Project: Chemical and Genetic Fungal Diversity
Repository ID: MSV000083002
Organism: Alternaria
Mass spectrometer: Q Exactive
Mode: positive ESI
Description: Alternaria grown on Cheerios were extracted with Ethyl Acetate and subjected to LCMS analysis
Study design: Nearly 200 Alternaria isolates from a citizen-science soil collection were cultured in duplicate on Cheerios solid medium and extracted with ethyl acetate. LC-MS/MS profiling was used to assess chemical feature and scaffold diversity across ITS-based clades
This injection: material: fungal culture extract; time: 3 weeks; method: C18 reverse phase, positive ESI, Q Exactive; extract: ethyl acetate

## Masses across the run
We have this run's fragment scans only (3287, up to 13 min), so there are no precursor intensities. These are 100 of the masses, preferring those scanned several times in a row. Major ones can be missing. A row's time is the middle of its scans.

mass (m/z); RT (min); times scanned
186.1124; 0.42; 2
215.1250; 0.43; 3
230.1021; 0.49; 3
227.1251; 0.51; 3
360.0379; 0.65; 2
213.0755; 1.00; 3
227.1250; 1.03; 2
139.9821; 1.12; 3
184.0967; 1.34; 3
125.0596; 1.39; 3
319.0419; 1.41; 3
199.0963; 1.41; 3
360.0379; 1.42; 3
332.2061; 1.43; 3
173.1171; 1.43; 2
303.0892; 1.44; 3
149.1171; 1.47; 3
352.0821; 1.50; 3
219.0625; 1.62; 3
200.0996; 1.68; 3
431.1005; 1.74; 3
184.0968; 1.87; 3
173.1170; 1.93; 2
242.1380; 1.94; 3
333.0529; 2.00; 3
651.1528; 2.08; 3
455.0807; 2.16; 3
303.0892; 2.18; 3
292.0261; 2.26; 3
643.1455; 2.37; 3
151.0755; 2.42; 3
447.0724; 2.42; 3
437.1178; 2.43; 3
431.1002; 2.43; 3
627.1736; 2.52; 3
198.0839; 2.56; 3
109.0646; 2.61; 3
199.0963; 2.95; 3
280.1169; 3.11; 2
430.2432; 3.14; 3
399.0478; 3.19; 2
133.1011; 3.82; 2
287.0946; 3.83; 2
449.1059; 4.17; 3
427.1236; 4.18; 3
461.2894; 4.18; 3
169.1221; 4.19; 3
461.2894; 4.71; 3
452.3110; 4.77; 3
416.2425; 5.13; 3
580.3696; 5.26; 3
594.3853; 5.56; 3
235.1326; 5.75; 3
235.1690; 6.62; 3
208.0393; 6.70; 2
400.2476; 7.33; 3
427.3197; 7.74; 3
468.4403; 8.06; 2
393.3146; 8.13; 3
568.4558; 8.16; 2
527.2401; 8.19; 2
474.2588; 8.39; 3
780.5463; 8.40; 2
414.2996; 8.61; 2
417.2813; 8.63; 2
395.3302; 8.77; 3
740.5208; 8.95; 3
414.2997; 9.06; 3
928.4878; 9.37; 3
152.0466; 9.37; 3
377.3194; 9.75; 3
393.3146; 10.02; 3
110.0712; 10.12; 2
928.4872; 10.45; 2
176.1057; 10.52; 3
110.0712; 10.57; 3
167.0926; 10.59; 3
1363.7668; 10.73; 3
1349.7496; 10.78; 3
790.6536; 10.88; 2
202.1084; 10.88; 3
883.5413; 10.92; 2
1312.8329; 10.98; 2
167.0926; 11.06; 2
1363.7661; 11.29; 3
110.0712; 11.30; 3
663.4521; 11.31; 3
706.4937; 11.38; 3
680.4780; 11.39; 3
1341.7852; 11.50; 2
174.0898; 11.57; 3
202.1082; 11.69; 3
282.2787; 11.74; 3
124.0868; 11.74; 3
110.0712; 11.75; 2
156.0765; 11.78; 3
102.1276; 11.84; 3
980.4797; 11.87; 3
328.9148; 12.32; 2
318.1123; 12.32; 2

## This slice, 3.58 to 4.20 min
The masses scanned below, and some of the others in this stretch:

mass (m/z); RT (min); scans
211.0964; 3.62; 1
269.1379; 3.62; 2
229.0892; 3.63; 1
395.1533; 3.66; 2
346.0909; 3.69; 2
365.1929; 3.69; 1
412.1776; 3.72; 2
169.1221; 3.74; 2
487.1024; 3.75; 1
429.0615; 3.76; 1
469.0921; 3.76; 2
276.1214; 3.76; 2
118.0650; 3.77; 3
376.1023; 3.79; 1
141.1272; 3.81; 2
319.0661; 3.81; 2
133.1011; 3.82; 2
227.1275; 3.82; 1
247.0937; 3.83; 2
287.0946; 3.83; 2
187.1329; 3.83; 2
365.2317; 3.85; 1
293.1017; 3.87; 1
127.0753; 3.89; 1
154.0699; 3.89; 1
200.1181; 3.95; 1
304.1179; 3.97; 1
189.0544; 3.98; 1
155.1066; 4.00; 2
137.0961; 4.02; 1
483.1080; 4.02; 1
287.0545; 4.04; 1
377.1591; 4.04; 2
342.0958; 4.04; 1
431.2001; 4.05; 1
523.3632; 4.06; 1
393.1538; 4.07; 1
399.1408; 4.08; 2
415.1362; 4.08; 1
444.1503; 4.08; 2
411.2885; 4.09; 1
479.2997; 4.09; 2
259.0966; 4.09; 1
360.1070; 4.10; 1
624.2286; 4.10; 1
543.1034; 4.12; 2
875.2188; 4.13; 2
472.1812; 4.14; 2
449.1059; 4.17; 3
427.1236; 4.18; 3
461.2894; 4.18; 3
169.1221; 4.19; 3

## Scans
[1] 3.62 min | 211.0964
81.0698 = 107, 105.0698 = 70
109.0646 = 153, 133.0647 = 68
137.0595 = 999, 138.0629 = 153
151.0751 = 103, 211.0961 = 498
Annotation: Composition C11H15O4+; not identified further. Confidence 1.00.
Peak formulas, by exact mass: 81.0698 = C6H9+; 105.0698 = C8H9+; 109.0646 = C7H9O+; 133.0647 = C9H9O+ (C2H6O3 lost); 137.0595 = C8H9O2+ (C3H6O2 lost); 151.0751 = C9H11O2+ (C2H4O2 lost); 211.0961 = C11H15O4+ (precursor)

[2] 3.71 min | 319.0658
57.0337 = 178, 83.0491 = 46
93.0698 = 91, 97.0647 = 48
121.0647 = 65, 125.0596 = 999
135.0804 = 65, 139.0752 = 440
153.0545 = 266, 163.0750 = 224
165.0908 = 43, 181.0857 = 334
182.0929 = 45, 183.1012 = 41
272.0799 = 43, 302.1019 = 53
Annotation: Formula candidates: C12H15O10+ 0.79; C9H17N2NaO7P+ 0.09. If C12H15O10+: fragments: 163.0750 C10H11O2+, 153.0545 C8H9O3+, 139.0752 C8H11O2+, 135.0804 C9H11O+, 125.0596 C7H9O2+, 121.0647 C8H9O+, 97.0647 C6H9O+, 93.0698 C7H9+, 83.0491 C5H7O+, 57.0337 C3H5O+. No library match.

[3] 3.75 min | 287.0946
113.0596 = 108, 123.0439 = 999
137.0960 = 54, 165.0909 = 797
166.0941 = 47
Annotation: By mass alone: 165.0909 C10H13O2+, 137.0960 C9H13O+, 123.0439 C7H7O2+, 113.0596 C6H9O2+. Formula candidates: C13H19O5S+ 0.34. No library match.

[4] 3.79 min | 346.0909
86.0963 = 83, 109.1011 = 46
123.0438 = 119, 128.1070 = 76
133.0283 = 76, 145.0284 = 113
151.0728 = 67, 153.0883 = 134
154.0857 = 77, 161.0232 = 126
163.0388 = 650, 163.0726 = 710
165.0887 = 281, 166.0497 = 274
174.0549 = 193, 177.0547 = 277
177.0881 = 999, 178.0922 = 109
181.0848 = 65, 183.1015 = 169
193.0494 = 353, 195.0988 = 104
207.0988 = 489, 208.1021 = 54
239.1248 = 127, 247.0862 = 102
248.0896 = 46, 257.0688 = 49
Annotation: Best ion formula, uncertain: C17H16NO7+. A better scan would help confirm this. Some main peaks are unassigned, so the spectrum may be mixed.

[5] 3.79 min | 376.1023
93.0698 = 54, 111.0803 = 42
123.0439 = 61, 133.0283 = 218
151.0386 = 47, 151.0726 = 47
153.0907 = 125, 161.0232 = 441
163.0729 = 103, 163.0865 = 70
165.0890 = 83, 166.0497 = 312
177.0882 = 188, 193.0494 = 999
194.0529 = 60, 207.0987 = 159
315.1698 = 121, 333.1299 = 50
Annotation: Ion C18H18NO8+, likely [M+H]+ of C18H17NO8; structure open. Confidence 0.91.
Peak formulas, by exact mass: 93.0698 = C7H9+; 111.0803 = C7H11O+; 123.0439 = C7H7O2+; 133.0283 = C8H5O2+; 151.0386 = C8H7O3+; 153.0907 = C9H13O2+; 161.0232 = C9H5O3+; 166.0497 = C8H8NO3+; 193.0494 = C10H9O4+

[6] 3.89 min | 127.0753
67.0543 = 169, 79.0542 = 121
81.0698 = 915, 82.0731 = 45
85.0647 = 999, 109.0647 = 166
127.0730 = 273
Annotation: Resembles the [M+H]+ spectrum of Benzyl alcohol (OCc1ccccc1, m/z 109.0648); the precursor differs by +H2O. Ion formula C7H11O2+. Most simply water added: a hydrated form, or a less dehydrated ion of the same compound, position undetermined. The formula is firmer than the structure.
Peak formulas, by exact mass: 67.0543 = C5H7+ (C2H4O2 lost); 79.0542 = C6H7+ (CH4O2 lost); 81.0698 = C6H9+ (CH2O2 lost); 85.0647 = C5H9O+ (C2H2O lost); 109.0647 = C7H9O+ (H2O lost)

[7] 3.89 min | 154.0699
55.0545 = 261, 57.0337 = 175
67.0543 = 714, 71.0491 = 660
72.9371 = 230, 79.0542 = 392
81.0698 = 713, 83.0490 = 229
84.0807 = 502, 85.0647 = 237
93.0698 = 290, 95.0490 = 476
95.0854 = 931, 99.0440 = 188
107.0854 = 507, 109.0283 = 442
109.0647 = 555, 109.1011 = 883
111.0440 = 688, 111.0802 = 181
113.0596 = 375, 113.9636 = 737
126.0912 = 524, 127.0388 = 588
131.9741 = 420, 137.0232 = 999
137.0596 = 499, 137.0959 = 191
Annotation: By mass alone: 107.0854 C8H11+, 95.0854 C7H11+, 93.0698 C7H9+, 85.0647 C5H9O+, 84.0807 C5H10N+, 81.0698 C6H9+, 79.0542 C6H7+, 67.0543 C5H7+, 55.0545 C4H7+. No formula scored well. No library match.

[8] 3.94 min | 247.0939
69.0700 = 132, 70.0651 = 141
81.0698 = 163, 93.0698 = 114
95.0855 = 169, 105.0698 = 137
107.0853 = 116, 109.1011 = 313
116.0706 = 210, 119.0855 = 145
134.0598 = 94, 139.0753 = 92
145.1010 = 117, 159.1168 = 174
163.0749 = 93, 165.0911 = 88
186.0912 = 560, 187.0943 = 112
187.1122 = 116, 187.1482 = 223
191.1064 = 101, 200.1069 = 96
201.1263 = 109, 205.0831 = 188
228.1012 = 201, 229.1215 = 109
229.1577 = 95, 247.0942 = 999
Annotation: Neutral losses: C2H2O to 205.0831. By mass alone: 165.0911 C10H13O2+, 145.1010 C11H13+, 139.0753 C8H11O2+, 119.0855 C9H11+, 116.0706 C5H10NO2+, 109.1011 C8H13+, 107.0853 C8H11+, 105.0698 C8H9+, 95.0855 C7H11+, 93.0698 C7H9+, 81.0698 C6H9+, 70.0651 C4H8N+, 69.0700 C5H9+. No formula scored well. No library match.

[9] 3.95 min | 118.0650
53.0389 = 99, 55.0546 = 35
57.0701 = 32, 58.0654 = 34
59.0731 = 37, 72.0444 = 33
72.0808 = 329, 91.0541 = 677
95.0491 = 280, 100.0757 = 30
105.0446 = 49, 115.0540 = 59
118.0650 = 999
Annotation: Best ion formula, uncertain: C8H8N+. Confidence 0.75. Likely class: Benzene and substituted derivatives.
Peak formulas, by exact mass: 53.0389 = C4H5+ (C4H3N lost); 91.0541 = C7H7+ (HCN lost); 118.0650 = C8H8N+ (precursor)

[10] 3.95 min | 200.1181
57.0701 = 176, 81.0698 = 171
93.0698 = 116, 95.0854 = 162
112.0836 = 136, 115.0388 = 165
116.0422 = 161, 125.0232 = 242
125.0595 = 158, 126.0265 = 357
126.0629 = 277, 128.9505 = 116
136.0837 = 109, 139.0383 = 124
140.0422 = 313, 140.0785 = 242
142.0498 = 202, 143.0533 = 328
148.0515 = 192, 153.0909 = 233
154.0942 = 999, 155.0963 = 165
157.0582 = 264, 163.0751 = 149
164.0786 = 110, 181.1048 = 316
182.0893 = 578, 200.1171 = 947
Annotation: By mass alone: 95.0854 C7H11+, 93.0698 C7H9+, 81.0698 C6H9+. No formula scored well. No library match.

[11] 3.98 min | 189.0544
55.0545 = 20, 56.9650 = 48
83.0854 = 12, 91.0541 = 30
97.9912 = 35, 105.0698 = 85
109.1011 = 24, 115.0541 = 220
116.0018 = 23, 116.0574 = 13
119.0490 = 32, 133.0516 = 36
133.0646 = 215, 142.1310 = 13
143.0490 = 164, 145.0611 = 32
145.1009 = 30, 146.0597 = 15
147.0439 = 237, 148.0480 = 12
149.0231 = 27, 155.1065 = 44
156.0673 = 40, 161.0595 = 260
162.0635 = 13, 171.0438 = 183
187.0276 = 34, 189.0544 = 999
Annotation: Composition C11H9O3+; not identified further. Confidence 1.00.
Peak formulas, by exact mass: 91.0541 = C7H7+ (C4H2O3 lost); 105.0698 = C8H9+ (C3O3 lost); 115.0541 = C9H7+ (C2H2O3 lost); 119.0490 = C8H7O+ (C3H2O2 lost); 133.0646 = C9H9O+ (C2O2 lost); 143.0490 = C10H7O+ (CH2O2 lost); 147.0439 = C9H7O2+ (C2H2O lost); 149.0231 = C8H5O3+ (C3H4 lost); 161.0595 = C10H9O2+ (CO lost); 171.0438 = C11H7O2+ (H2O lost); 189.0544 = C11H9O3+ (precursor)

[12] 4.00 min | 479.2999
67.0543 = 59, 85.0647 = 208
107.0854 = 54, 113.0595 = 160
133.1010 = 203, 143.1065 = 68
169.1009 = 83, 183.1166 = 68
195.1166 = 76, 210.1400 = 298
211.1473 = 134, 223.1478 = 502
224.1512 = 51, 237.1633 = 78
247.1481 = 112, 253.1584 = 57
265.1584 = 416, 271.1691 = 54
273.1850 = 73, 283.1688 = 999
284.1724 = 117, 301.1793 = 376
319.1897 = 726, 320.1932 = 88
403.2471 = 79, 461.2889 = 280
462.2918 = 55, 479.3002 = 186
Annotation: Ion C27H43O7+, likely [M+H]+ of C27H42O7; structure open. Confidence 0.99. Likely class: Steroids and steroid derivatives.
Peak formulas, by exact mass: 67.0543 = C5H7+; 85.0647 = C5H9O+; 107.0854 = C8H11+; 113.0595 = C6H9O2+; 133.1010 = C10H13+; 143.1065 = C8H15O2+; 169.1009 = C13H13+; 183.1166 = C14H15+; 195.1166 = C15H15+; 210.1400 = C16H18+•; 211.1473 = C16H19+; 223.1478 = C17H19+; 237.1633 = C18H21+; 247.1481 = C19H19+; 253.1584 = C18H21O+; 271.1691 = C18H23O2+; 273.1850 = C18H25O2+; 301.1793 = C19H25O3+; 319.1897 = C19H27O4+; 403.2471 = C24H35O5+ (C3H8O2 lost); 461.2889 = C27H41O6+ (H2O lost); 479.3002 = C27H43O7+ (precursor)

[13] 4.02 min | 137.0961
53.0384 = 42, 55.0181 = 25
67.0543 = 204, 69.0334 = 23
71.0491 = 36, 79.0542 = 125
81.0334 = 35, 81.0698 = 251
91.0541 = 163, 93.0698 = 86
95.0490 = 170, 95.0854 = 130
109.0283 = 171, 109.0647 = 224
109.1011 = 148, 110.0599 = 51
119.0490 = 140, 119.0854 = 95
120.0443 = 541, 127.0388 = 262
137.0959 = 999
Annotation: Composition C9H13O+; not identified further. Confidence 0.96.
Peak formulas, by exact mass: 53.0384 = C4H5+ (C5H8O lost); 55.0181 = C3H3O+ (C6H10 lost); 67.0543 = C5H7+ (C4H6O lost); 69.0334 = C4H5O+ (C5H8 lost); 71.0491 = C4H7O+ (C5H6 lost); 79.0542 = C6H7+ (C3H6O lost); 81.0334 = C5H5O+ (C4H8 lost); 81.0698 = C6H9+ (C3H4O lost); 91.0541 = C7H7+ (C2H6O lost); 93.0698 = C7H9+ (C2H4O lost); 95.0490 = C6H7O+ (C3H6 lost); 95.0854 = C7H11+ (C2H2O lost); 109.0647 = C7H9O+ (C2H4 lost); 109.1011 = C8H13+ (CO lost); 119.0854 = C9H11+ (H2O lost); 137.0959 = C9H13O+ (precursor)

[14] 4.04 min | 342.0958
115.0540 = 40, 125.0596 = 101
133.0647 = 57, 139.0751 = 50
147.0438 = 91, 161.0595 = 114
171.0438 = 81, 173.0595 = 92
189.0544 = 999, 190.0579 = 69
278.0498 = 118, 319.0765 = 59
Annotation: Composition C18H16NO6+; not identified further. Confidence 1.00.
Peak formulas, by exact mass: 115.0540 = C9H7+; 125.0596 = C7H9O2+; 133.0647 = C9H9O+; 139.0751 = C8H11O2+; 147.0438 = C9H7O2+; 161.0595 = C10H9O2+; 171.0438 = C11H7O2+; 173.0595 = C11H9O2+; 189.0544 = C11H9O3+

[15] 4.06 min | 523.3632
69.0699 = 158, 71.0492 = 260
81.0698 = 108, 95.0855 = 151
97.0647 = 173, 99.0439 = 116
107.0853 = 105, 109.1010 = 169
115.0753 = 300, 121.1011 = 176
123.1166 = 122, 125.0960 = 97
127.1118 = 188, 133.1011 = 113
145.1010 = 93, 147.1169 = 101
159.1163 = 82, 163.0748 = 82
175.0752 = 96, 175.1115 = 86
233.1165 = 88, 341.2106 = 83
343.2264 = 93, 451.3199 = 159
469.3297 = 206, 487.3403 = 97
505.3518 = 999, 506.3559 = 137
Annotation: Best ion formula, uncertain: C30H51O7+. Another ion of the same compound would help confirm this. Confidence 0.52.
Peak formulas, by exact mass: 69.0699 = C5H9+; 71.0492 = C4H7O+; 81.0698 = C6H9+; 95.0855 = C7H11+; 97.0647 = C6H9O+; 99.0439 = C5H7O2+; 107.0853 = C8H11+; 109.1010 = C8H13+; 115.0753 = C6H11O2+; 121.1011 = C9H13+; 123.1166 = C9H15+; 125.0960 = C8H13O+; 127.1118 = C8H15O+; 133.1011 = C10H13+; 145.1010 = C11H13+; 147.1169 = C11H15+; 159.1163 = C12H15+; 163.0748 = C10H11O2+; 175.0752 = C11H11O2+; 175.1115 = C12H15O+; 233.1165 = C14H17O3+; 451.3199 = C30H43O3+; 469.3297 = C30H45O4+ (3 H2O lost); 487.3403 = C30H47O5+ (2 H2O lost); 505.3518 = C30H49O6+ (H2O lost)

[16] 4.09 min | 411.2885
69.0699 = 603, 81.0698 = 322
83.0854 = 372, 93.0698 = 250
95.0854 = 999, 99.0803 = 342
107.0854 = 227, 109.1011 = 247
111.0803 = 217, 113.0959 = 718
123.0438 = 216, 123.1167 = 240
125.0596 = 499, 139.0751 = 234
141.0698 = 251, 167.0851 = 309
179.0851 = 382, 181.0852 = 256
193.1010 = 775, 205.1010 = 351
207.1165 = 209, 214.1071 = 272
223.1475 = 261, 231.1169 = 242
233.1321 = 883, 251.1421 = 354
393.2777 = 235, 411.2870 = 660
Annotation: Composition C27H39O3+; not identified further. Confidence 0.93.
Peak formulas, by exact mass: 69.0699 = C5H9+; 81.0698 = C6H9+; 83.0854 = C6H11+; 93.0698 = C7H9+; 95.0854 = C7H11+; 99.0803 = C6H11O+; 107.0854 = C8H11+; 109.1011 = C8H13+; 111.0803 = C7H11O+; 113.0959 = C7H13O+; 123.0438 = C7H7O2+; 123.1167 = C9H15+; 125.0596 = C7H9O2+; 139.0751 = C8H11O2+; 141.0698 = C11H9+; 167.0851 = C13H11+; 179.0851 = C14H11+; 181.0852 = C10H13O3+; 193.1010 = C15H13+; 205.1010 = C16H13+; 207.1165 = C16H15+; 223.1475 = C17H19+; 251.1421 = C18H19O+; 393.2777 = C27H37O2+ (H2O lost); 411.2870 = C27H39O3+ (precursor)

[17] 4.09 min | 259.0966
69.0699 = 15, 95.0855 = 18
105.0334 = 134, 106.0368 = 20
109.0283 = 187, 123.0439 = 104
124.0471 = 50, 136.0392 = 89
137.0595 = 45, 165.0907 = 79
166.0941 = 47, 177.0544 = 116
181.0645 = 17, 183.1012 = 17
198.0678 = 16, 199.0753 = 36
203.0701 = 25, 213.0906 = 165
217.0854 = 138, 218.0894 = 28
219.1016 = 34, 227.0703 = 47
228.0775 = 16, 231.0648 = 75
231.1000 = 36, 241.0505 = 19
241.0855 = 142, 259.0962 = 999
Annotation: Composition C15H15O4+; not identified further. Confidence 1.00.
Peak formulas, by exact mass: 69.0699 = C5H9+; 95.0855 = C7H11+; 105.0334 = C7H5O+; 109.0283 = C6H5O2+; 123.0439 = C7H7O2+; 137.0595 = C8H9O2+; 177.0544 = C10H9O3+ (C5H6O lost); 181.0645 = C13H9O+ (C2H6O3 lost); 199.0753 = C13H11O2+ (C2H4O2 lost); 203.0701 = C12H11O3+ (C3H4O lost); 213.0906 = C14H13O2+ (CH2O2 lost); 217.0854 = C13H13O3+ (C2H2O lost); 227.0703 = C14H11O3+ (CH4O lost); 231.0648 = C13H11O4+ (C2H4 lost); 241.0855 = C15H13O3+ (H2O lost); 259.0962 = C15H15O4+ (precursor)

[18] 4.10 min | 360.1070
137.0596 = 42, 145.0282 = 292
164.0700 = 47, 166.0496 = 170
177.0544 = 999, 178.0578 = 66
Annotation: Ion C18H18NO7+, likely [M+H]+ of C18H17NO7; structure open. Confidence 0.95. Likely class: Cinnamic acids and derivatives.
Peak formulas, by exact mass: 137.0596 = C8H9O2+; 145.0282 = C9H5O2+; 164.0700 = C9H10NO2+; 166.0496 = C8H8NO3+; 177.0544 = C10H9O3+

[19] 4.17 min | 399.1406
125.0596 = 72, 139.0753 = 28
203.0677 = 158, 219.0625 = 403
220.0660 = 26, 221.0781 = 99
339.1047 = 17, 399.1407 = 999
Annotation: Ion C20H24NaO7+, likely [M+Na]+ of C20H24O7; structure open. Confidence 0.73.
Peak formulas, by exact mass: 125.0596 = C7H9O2+; 139.0753 = C8H11O2+; 203.0677 = C10H12NaO3+; 219.0625 = C10H12NaO4+; 221.0781 = C10H14NaO4+; 399.1407 = C20H24NaO7+ (precursor)

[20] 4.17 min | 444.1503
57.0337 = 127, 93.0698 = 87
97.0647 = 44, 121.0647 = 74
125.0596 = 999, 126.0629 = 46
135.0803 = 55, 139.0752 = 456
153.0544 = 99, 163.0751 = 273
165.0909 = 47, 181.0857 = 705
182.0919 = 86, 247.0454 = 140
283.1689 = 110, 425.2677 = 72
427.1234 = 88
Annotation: Best ion formula, uncertain: C20H30NO6S2+. Another ion of the same compound would help confirm this. Confidence 0.72.
Peak formulas, by exact mass: 57.0337 = C3H5O+; 93.0698 = C7H9+; 97.0647 = C6H9O+; 121.0647 = C8H9O+; 125.0596 = C7H9O2+; 135.0803 = C9H11O+; 139.0752 = C8H11O2+; 153.0544 = C8H9O3+; 163.0751 = C10H11O2+; 165.0909 = C10H13O2+; 181.0857 = C10H13O3+; 247.0454 = C10H15O3S2+; 283.1689 = C19H23O2+; 427.1234 = C20H27O6S2+ (NH3 lost)

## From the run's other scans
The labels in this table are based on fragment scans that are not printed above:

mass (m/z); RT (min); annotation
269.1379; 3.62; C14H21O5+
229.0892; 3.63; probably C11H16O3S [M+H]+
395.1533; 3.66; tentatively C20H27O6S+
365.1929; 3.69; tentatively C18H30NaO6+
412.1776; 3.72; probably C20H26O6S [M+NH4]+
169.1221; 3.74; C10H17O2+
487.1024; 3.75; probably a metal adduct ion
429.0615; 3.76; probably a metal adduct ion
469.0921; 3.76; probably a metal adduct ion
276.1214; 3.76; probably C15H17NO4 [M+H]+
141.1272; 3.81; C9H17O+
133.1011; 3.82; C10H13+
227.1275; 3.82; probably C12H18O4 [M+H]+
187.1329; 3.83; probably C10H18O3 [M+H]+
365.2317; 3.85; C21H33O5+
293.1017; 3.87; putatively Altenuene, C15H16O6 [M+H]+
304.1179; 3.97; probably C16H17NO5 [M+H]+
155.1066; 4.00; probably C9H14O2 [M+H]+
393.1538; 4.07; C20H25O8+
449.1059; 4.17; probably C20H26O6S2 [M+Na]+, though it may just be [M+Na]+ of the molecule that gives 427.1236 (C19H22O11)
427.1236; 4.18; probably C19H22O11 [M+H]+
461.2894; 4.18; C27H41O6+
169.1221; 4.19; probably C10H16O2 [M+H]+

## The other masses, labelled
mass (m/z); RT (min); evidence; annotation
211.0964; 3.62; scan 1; C11H15O4+
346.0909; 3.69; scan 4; tentatively C17H16NO7+ (the spectrum may be mixed)
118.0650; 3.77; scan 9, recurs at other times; tentatively C8H8N+ (perhaps background, or a peak's tail)
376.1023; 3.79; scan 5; probably C18H17NO8 [M+H]+
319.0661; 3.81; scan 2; unknown
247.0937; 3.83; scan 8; unknown
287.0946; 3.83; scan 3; unknown
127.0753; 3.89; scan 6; C7H11O2+
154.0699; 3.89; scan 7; unknown
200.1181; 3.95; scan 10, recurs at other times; unknown (perhaps background, or a peak's tail)
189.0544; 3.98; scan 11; C11H9O3+
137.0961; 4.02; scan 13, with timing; probably [M+H-H2O]+ of the molecule that gives 155.1066 (C9H14O2)
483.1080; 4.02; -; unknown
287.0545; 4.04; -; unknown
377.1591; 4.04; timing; probably [M+H]+ of the molecule that gives 399.1408 (C20H24O7)
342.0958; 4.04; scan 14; C18H16NO6+
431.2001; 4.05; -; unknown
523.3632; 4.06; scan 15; tentatively C30H51O7+
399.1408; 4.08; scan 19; probably C20H24O7 [M+Na]+
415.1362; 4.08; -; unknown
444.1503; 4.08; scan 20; tentatively C20H30NO6S2+
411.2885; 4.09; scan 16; C27H39O3+
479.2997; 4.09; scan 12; probably C27H42O7 [M+H]+
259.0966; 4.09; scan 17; C15H15O4+
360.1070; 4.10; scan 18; probably C18H17NO7 [M+H]+
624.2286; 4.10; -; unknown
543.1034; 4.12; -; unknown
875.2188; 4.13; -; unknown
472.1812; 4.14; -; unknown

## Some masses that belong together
- At 4.00 min, 2 masses probably come from one molecule, C9H14O2: 155.1066 [M+H]+ and 137.0961 [M+H-H2O]+.
- At 4.08 min, 2 masses probably come from one molecule, C20H24O7: 399.1408 [M+Na]+ and 377.1591 [M+H]+.